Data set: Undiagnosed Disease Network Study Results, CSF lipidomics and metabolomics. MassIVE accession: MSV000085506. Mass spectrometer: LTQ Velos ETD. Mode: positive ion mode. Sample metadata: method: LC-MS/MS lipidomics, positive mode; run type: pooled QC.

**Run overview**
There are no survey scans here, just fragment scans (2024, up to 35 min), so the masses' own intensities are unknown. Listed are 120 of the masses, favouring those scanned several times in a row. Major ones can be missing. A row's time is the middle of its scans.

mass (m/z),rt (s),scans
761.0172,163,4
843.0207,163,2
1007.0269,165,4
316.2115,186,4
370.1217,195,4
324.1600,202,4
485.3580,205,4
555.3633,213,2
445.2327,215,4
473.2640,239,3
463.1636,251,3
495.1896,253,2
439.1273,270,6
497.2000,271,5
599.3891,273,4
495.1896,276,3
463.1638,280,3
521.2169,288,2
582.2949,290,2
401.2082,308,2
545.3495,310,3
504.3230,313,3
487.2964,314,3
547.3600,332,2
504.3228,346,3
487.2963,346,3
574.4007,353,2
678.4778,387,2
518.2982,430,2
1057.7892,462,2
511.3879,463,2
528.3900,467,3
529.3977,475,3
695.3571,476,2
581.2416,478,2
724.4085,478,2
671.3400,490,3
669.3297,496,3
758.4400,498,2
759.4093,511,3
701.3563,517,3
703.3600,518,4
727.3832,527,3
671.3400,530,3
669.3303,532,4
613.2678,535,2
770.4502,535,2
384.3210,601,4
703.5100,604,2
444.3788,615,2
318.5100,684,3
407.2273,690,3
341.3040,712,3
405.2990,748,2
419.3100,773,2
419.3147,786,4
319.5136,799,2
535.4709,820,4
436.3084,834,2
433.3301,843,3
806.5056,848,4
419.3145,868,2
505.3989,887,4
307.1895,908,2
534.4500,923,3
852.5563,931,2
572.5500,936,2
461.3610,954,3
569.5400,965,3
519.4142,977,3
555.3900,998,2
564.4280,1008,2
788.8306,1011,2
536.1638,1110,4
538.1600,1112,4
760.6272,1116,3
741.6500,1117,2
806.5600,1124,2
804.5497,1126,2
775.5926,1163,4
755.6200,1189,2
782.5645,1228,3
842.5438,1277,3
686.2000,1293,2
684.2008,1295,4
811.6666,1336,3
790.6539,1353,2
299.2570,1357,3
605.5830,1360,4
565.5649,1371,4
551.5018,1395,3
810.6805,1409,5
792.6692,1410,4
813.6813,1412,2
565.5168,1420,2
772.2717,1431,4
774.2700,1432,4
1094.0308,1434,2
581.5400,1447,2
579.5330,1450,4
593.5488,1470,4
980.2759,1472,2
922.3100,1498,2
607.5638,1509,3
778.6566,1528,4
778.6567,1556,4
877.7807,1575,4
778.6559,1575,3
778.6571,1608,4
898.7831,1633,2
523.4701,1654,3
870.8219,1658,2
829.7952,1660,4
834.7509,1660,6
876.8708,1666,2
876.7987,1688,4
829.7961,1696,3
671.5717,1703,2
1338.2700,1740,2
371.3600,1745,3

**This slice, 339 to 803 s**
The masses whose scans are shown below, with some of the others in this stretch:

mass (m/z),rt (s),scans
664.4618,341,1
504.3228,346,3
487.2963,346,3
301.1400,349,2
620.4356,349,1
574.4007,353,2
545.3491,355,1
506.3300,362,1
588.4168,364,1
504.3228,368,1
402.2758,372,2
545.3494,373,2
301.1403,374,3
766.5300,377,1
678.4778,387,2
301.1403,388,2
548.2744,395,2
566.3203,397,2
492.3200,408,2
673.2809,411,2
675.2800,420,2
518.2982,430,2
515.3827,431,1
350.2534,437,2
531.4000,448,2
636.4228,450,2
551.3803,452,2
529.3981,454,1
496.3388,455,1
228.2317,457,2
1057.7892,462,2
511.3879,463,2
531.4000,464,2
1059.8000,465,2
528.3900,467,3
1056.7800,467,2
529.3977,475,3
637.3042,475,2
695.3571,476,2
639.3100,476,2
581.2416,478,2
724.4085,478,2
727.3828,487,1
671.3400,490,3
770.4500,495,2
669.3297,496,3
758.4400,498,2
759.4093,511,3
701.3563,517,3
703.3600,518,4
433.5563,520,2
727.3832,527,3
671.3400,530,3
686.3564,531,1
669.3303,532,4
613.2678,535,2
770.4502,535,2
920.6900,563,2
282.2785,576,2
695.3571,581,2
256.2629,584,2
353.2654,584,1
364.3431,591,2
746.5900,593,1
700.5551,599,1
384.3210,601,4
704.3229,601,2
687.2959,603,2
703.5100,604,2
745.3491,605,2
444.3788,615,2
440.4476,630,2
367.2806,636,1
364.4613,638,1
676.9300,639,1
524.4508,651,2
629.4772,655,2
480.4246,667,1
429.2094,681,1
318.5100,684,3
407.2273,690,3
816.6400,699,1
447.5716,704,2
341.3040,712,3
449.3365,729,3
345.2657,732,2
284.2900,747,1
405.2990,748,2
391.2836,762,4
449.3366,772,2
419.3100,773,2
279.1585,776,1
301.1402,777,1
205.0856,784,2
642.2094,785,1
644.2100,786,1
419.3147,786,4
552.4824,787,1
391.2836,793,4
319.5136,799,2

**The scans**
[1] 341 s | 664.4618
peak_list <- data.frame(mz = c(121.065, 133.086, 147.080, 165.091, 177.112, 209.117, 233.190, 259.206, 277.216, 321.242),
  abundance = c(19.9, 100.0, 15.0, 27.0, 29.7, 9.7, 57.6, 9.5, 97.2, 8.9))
Likely formula C34H62O11 ([M+NH4]+, ion C34H66NO11+).
Fragment ions: 121.065: C8H9O+; 133.086: C6H13O3+; 147.080: C10H11O+; 165.091: C10H13O2+; 177.112: C8H17O4+; 209.117: C12H17O3+; 233.190: C16H25O+; 259.206: C18H27O+; 277.216: C18H29O2+; 321.242: C20H33O3+
Chance of each structure for C34H62O11 [M+NH4]+: Oxtoxynol-10, CC(C)(C)CC(C)(C)c1ccc(OCCOCCOCCOCCOCCOCCOCCOCCOCCOCCO)cc1 (0.47); CCCCCCCCc1ccc(OCCOCCOCCOCCOCCOCCOCCOCCOCCOCCO)cc1 (0.09); CCCCCC(C)(C)c1ccc(OCCOCCOCCOCCOCCOCCOCCOCCOCCOCCO)cc1 (0.03); something else (0.41)

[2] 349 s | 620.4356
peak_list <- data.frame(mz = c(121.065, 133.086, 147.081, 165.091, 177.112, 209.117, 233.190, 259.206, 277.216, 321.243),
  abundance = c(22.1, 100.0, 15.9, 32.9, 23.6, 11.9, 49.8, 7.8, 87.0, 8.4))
Likely formula C32H58O10 ([M+NH4]+, ion C32H62NO10+).
Fragment ions: 121.065: C8H9O+; 133.086: C6H13O3+; 147.081: C10H11O+; 165.091: C10H13O2+; 177.112: C8H17O4+; 209.117: C12H17O3+; 233.190: C16H25O+; 259.206: C18H27O+; 277.216: C18H29O2+; 321.243: C20H33O3+
Chance of each structure for C32H58O10 [M+NH4]+: Igepal CA, CC(C)(C)CC(C)(C)c1ccc(OCCOCCOCCOCCOCCOCCOCCOCCOCCO)cc1 (0.44); CCCCCCCCc1ccc(OCCOCCOCCOCCOCCOCCOCCOCCOCCO)cc1 (0.14); something else (0.42)

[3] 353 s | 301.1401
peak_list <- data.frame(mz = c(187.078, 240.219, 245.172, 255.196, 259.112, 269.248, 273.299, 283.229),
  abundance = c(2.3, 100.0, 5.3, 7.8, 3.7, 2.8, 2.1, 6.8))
Composition C16H22NaO4+; not identified further. This ion alone may not settle the call.

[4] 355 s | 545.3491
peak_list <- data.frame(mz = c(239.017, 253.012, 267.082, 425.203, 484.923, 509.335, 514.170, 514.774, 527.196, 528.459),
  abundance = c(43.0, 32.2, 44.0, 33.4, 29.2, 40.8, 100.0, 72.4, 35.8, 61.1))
Best ion formula, uncertain: C31H50N2O4P+. This ion alone may not settle the call.

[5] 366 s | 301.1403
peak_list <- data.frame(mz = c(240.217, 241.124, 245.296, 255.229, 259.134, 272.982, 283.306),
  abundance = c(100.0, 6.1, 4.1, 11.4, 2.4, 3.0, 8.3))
Composition C16H22NaO4+; not identified further. This ion alone may not settle the call. Much of the strong signal is not assigned to this ion.

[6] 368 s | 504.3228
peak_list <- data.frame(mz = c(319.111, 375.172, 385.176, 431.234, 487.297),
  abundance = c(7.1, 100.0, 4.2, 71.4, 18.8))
Best ion formula, uncertain: C29H47NO4P+.
Fragment ions: 375.172: C21H28O4P+ (loss of C8H19N); 431.234: C25H36O4P+ (loss of C4H11N); 487.297: C29H44O4P+ (loss of NH3)
Chance of each structure for C29H43O4P [M+NH4]+: CC(C)(C)c1cc2c(c(C(C)(C)C)c1)OP(=O)(O)Oc1c(cc(C(C)(C)C)cc1C(C)(C)C)C2 (0.47); something else (0.53)

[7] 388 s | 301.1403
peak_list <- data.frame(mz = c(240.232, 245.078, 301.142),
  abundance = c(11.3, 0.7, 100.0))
Composition C16H22NaO4+; not identified further. This ion alone may not settle the call.

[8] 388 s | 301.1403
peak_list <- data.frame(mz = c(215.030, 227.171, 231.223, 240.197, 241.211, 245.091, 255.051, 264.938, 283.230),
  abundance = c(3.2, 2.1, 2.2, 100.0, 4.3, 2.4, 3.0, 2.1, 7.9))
Composition C16H22NaO4+; not identified further. This ion alone may not settle the call.

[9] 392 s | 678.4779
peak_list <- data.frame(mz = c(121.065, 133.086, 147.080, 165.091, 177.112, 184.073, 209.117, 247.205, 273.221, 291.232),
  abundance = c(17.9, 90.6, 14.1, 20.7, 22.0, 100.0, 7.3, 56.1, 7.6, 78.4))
Fragments with one fitting formula: 165.091 C10H13O2+, 133.086 C6H13O3+, 121.065 C8H9O+. Formula: undetermined. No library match.

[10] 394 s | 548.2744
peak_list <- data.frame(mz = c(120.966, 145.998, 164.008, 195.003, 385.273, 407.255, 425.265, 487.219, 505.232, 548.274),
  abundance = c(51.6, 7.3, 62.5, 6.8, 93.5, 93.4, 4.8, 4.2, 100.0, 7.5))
A weak lead: LPE 22:6, C27H44NO7P, [M+Na]+.
Fragment ions: 145.998: C2H6NNaO3P+; 164.008: C2H8NNaO4P+; 195.003: C3H9NaO6P+; 385.273: C25H37O3+ (loss of C2H7NNaO4P); 407.255: C25H36NaO3+ (loss of C2H8NO4P); 505.232: C25H39NaO7P+ (loss of C2H5N); 548.274: C27H44NNaO7P+ precursor

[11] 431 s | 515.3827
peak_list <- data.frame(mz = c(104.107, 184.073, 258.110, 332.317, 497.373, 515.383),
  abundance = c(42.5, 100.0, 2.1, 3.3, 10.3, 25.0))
Best formula C31H50N2O4 as [M+H]+; not identified further.
Fragment ions: 104.107: C5H14NO+; 497.373: C31H49N2O3+ (loss of H2O); 515.383: C31H51N2O4+ precursor

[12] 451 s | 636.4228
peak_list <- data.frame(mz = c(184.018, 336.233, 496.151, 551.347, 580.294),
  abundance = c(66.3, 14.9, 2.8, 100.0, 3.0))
Best ion formula, uncertain: C32H63NO9P+. This scan alone may not settle the call.
Fragment ions: 551.347: C31H52O6P+

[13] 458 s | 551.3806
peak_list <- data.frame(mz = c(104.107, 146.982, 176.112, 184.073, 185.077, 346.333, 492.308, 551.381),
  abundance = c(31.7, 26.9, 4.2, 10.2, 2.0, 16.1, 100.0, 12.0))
Best ion formula, uncertain: C32H52N2NaO4+. This ion alone may not settle the call.
Fragment ions: 104.107: C5H14NO+; 346.333: C23H42N2+•; 492.308: C29H43NNaO4+ (loss of C3H9N); 551.381: C32H52N2NaO4+ precursor

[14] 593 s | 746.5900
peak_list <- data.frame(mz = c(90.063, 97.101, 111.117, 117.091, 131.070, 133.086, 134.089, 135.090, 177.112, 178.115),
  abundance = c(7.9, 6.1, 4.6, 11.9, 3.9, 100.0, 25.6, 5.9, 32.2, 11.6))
Fragments with one fitting formula: 133.086 C6H13O3+, 117.091 C6H13O2+, 97.101 C7H13+. Tentative formulas, best first: C45H80NO7+, score 0.47. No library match.

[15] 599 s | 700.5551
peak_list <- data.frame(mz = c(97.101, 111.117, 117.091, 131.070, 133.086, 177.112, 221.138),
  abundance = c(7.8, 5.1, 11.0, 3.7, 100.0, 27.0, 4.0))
Likely formula C36H74O11 ([M+NH4]+, ion C36H78NO11+).
Fragment ions: 97.101: C7H13+; 111.117: C8H15+; 117.091: C6H13O2+; 133.086: C6H13O3+; 177.112: C8H17O4+; 221.138: C10H21O5+
Chance of each structure for C36H74O11 [M+NH4]+: CCCCCCCCCCCCCCCCOCCOCCOCCOCCOCCOCCOCCOCCOCCOCCO (0.50); something else (0.50)

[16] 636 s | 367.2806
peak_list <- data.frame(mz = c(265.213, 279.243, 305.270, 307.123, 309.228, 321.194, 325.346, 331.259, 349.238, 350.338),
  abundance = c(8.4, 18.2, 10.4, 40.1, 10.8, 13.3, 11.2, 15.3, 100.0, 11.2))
Precursor loses 2 H2O to 331.259. Formula: undetermined. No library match.

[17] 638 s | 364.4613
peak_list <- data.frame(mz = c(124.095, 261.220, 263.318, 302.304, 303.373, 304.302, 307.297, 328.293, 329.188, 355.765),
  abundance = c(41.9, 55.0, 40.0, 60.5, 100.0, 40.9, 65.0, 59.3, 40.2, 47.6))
Formula: undetermined. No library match.

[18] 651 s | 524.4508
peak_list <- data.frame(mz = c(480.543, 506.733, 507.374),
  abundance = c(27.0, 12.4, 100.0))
Best ion formula, uncertain: C28H62NO7+. This scan alone may not settle the call. Much of the strong signal is not assigned to this ion.

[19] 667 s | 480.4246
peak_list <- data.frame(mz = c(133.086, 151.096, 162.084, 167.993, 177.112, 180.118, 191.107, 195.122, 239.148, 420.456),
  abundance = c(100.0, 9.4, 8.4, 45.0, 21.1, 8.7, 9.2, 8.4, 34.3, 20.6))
Likely formula C26H54O6 ([M+NH4]+, ion C26H58NO6+).
Fragment ions: 151.096: C6H15O4+; 195.122: C8H19O5+; 239.148: C10H23O6+
Chance of each structure for C26H54O6 [M+NH4]+: 2-[2-[2-[2-(2-hexadecoxyethoxy)ethoxy]ethoxy]ethoxy]ethanol, CCCCCCCCCCCCCCCCOCCOCCOCCOCCOCCO (0.52); something else (0.48)

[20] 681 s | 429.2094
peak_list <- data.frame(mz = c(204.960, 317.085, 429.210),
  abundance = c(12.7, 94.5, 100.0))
Likely formula C20H38O4S2 ([M+Na]+, ion C20H38NaO4S2+).
Fragment ions: 204.960: C4H6NaO4S2+; 317.085: C12H22NaO4S2+ (loss of C8H16); 429.210: C20H38NaO4S2+ precursor
Chance of each structure for C20H38O4S2 [M+Na]+: CCCCC(CC)COC(=O)CSSCC(=O)OCC(CC)CCCC (0.25); CCCCC(CC)COC(=O)C(S)C(S)C(=O)OCC(CC)CCCC (in silico) (0.04); something else (0.71)

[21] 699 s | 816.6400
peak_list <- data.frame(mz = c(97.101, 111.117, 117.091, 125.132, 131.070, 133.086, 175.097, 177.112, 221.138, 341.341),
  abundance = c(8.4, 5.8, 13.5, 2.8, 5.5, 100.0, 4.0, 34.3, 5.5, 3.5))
Likely formula C42H86O13 ([M+NH4]+, ion C42H90NO13+).
Fragment ions: 97.101: C7H13+; 111.117: C8H15+; 117.091: C6H13O2+; 131.070: C6H11O3+; 133.086: C6H13O3+; 175.097: C8H15O4+; 177.112: C8H17O4+; 221.138: C10H21O5+
Chance of each structure for C42H86O13 [M+NH4]+: CCCCCCCCCCCCCCCCCCOCCOCCOCCOCCOCCOCCOCCOCCOCCOCCOCCOCCO (0.49); something else (0.51)

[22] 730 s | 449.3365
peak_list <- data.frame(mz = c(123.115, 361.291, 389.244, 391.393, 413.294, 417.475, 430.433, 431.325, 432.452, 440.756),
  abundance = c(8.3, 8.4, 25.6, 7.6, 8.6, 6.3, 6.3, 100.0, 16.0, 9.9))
Composition C26H45N2O4+; not identified further.
Fragment ions: 431.325: C26H43N2O3+ (loss of H2O)

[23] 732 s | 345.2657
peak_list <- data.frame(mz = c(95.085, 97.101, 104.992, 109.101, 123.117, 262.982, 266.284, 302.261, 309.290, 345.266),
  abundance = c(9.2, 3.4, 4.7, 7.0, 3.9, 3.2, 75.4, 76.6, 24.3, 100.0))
Best ion formula, uncertain: C19H38ClN2O+.
Fragment ions: 95.085: C7H11+; 97.101: C7H13+; 109.101: C8H13+; 123.117: C9H15+; 266.284: C18H36N+ (loss of CH2ClNO); 302.261: C18H37ClN+ (loss of HNCO); 309.290: C19H37N2O+ (loss of HCl); 345.266: C19H38ClN2O+ precursor

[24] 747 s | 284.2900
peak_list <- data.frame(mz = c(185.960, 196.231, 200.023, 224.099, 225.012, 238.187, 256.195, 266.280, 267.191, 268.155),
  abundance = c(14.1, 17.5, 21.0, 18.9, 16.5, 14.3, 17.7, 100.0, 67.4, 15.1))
Precursor loses H2O to 266.280. Formula: undetermined. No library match.

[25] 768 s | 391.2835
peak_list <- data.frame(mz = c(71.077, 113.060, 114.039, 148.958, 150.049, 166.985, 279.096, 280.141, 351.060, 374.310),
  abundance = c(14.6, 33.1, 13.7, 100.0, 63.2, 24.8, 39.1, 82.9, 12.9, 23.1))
Best ion formula, uncertain: C24H39O4+. Much of the strong signal is not assigned to this ion.

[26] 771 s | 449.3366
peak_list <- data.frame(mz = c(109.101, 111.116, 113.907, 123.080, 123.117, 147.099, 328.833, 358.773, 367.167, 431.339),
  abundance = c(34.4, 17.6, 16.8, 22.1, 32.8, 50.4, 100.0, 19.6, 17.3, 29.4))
Best ion formula, uncertain: C26H45N2O4+. This scan alone may not settle the call.

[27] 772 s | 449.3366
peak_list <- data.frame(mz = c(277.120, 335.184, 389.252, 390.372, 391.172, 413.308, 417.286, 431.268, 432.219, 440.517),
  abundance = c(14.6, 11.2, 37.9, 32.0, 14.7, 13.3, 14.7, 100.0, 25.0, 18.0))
Best ion formula, uncertain: C26H45N2O4+. This scan alone may not settle the call. Much of the strong signal is not assigned to this ion.

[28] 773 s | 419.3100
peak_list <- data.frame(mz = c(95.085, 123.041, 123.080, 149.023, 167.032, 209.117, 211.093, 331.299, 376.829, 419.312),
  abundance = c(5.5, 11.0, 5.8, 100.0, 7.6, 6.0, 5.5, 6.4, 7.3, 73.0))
Fragments with one fitting formula: 123.080 C8H11O+, 95.085 C7H11+. Formula: undetermined. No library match.

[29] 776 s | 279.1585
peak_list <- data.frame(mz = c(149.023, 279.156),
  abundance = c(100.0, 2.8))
Likely formula C16H22O4 ([M+H]+, ion C16H23O4+).
Fragment ions: 149.023: C8H5O3+ (loss of C8H18O); 279.156: C16H23O4+ precursor
Chance of each structure for C16H22O4 [M+H]+: Dibutyl phthalate, CCCCOC(=O)c1ccccc1C(=O)OCCCC (0.30); Diisobutyl phthalate, CC(C)COC(=O)c1ccccc1C(=O)OCC(C)C (0.07); Octyl hydrogen phthalate, CCCCCCCCOC(=O)c1ccccc1C(=O)O (0.06); something else (0.57)

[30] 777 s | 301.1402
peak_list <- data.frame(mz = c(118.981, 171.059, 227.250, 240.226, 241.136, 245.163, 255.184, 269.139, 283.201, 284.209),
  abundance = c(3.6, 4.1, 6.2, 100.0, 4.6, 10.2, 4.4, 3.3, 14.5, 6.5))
Composition C16H22NaO4+; not identified further. This scan alone may not settle the call.

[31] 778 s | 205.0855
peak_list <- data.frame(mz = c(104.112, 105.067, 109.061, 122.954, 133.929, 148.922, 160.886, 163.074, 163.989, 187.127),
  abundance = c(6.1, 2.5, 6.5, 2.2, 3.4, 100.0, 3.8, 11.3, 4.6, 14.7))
Best ion formula, uncertain: C12H13O3+. This scan alone may not settle the call. Much of the strong signal is not assigned to this ion.

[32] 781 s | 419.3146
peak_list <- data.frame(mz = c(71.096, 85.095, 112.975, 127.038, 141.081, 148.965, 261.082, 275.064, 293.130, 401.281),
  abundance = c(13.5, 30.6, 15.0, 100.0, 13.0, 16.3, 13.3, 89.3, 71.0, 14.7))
Best ion formula, uncertain: C26H43O4+. Much of the strong signal is not assigned to this ion.

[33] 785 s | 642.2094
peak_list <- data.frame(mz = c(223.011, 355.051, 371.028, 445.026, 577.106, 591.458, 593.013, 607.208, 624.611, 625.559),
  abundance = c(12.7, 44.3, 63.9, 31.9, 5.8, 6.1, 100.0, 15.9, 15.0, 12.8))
Likely siloxane background ion. This scan alone may not settle the call.

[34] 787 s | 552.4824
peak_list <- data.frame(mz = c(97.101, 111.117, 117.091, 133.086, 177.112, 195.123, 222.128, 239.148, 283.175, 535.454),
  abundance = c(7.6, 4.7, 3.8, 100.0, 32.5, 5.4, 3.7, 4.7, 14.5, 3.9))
Tentatively CCCCCCCCCCCCCCCCCCOCCOCCOCCOCCOCCOCCO or a related isomer (C30H62O7, [M+NH4]+).
Fragment ions: 97.101: C7H13+; 111.117: C8H15+; 195.123: C8H19O5+; 239.148: C10H23O6+; 283.175: C12H27O7+

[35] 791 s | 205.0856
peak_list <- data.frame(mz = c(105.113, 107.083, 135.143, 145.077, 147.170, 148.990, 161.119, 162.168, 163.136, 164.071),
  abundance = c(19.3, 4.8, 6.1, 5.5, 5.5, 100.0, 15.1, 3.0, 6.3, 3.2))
Best ion formula, uncertain: C12H13O3+. This scan alone may not settle the call. Much of the strong signal is not assigned to this ion.

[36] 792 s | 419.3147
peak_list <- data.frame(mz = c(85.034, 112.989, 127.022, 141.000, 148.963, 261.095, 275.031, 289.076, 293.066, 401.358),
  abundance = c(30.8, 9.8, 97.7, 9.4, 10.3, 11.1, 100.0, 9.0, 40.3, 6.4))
Composition C26H43O4+; not identified further. This scan alone may not settle the call. Much of the strong signal is not assigned to this ion.

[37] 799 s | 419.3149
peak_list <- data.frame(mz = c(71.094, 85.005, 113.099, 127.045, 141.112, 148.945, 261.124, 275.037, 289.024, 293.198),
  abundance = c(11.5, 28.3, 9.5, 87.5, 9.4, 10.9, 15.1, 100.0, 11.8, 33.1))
Best ion formula, uncertain: C26H43O4+. This scan alone may not settle the call. Much of the strong signal is not assigned to this ion.

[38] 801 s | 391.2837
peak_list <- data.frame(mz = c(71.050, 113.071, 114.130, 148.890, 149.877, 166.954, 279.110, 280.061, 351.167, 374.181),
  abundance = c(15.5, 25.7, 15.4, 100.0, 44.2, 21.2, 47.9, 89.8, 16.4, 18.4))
Best ion formula, uncertain: C24H39O4+. This scan alone may not settle the call. Much of the strong signal is not assigned to this ion.

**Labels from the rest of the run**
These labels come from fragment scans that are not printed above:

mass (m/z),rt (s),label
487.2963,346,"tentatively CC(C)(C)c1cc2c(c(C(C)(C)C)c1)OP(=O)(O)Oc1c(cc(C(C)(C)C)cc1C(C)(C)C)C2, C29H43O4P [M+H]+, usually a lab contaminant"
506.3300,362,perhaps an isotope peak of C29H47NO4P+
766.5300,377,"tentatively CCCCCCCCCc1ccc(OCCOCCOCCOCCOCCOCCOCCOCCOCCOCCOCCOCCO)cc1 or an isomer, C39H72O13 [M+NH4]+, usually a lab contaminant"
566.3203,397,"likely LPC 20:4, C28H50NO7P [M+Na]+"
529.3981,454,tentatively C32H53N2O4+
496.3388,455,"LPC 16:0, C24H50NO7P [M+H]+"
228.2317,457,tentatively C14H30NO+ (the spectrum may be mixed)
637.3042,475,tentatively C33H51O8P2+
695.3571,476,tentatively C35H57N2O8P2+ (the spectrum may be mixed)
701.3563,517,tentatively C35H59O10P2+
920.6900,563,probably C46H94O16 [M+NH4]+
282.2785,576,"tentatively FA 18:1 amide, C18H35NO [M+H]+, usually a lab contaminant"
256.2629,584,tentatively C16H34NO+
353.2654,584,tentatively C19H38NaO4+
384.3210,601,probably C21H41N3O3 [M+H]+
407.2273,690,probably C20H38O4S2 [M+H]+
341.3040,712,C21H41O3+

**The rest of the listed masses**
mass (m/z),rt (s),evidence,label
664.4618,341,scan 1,probably C34H62O11 [M+NH4]+
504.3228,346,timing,"probably [M+NH4]+ of the molecule that gives 487.2963 (C29H43O4P), usually a lab contaminant"
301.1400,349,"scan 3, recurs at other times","probably C16H22NaO4+ (perhaps background, or a peak's tail)"
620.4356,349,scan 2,probably C32H58O10 [M+NH4]+
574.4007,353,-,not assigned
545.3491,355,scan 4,tentatively C31H50N2O4P+
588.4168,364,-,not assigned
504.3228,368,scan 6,tentatively C29H47NO4P+
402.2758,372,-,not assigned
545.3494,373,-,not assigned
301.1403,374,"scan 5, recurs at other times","probably C16H22NaO4+ (the spectrum may be mixed) (perhaps background, or a peak's tail)"
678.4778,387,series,"probably a PEG-type polymer or detergent, in a series with steps of C2H4O"
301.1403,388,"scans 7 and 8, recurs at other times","probably C16H22NaO4+ (perhaps background, or a peak's tail)"
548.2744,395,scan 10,"tentatively LPE 22:6, C27H44NO7P [M+Na]+"
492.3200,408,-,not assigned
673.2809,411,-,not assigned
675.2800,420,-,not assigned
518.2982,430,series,"probably a PEG-type polymer or detergent, in a series with steps of C2H4O"
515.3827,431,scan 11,probably C31H50N2O4 [M+H]+
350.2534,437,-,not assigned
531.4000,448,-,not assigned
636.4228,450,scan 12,tentatively C32H63NO9P+
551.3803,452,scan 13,tentatively C32H52N2NaO4+
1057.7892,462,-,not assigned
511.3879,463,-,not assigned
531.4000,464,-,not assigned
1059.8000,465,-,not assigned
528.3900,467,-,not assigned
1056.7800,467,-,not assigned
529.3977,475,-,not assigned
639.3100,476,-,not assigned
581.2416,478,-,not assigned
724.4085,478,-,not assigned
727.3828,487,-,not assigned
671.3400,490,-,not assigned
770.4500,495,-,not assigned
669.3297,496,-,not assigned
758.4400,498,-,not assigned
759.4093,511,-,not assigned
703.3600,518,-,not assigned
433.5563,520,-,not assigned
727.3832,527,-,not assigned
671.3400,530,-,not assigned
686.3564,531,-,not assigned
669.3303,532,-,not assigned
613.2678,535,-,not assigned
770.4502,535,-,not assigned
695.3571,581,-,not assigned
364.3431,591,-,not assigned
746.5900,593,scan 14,not assigned
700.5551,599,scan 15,probably C36H74O11 [M+NH4]+
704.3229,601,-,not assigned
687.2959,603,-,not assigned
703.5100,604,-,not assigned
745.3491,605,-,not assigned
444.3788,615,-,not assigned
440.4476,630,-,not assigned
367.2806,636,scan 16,not assigned
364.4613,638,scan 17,not assigned
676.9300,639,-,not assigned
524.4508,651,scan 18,tentatively C28H62NO7+ (the spectrum may be mixed)
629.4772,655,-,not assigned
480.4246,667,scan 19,probably C26H54O6 [M+NH4]+
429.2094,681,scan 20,probably C20H38O4S2 [M+Na]+
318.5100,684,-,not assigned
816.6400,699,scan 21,probably C42H86O13 [M+NH4]+
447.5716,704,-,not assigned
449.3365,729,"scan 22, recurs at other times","C26H45N2O4+ (perhaps background, or a peak's tail)"
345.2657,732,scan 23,tentatively C19H38ClN2O+
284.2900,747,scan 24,not assigned
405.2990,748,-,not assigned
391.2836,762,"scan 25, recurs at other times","tentatively C24H39O4+ (the spectrum may be mixed) (perhaps background, or a peak's tail)"
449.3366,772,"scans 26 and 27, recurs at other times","tentatively C26H45N2O4+ (perhaps background, or a peak's tail)"
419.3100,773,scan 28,not assigned
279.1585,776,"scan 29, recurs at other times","probably C16H22O4 [M+H]+ (perhaps background, or a peak's tail)"
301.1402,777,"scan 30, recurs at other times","probably C16H22NaO4+ (perhaps background, or a peak's tail)"
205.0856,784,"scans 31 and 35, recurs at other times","tentatively C12H13O3+ (the spectrum may be mixed) (perhaps background, or a peak's tail)"
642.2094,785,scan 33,probably a siloxane background ion
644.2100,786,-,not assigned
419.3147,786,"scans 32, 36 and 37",tentatively C26H43O4+ (the spectrum may be mixed)
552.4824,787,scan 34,"tentatively CCCCCCCCCCCCCCCCCCOCCOCCOCCOCCOCCOCCO or an isomer, C30H62O7 [M+NH4]+, usually a lab contaminant"
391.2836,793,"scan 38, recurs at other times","tentatively C24H39O4+ (the spectrum may be mixed) (perhaps background, or a peak's tail)"
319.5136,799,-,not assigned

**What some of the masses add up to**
- At 346 s, 2 masses probably come from one molecule, tentatively CC(C)(C)c1cc2c(c(C(C)(C)C)c1)OP(=O)(O)Oc1c(cc(C(C)(C)C)cc1C(C)(C)C)C2 (C29H43O4P), usually a lab contaminant: 487.2963 [M+H]+ and 504.3228 [M+NH4]+.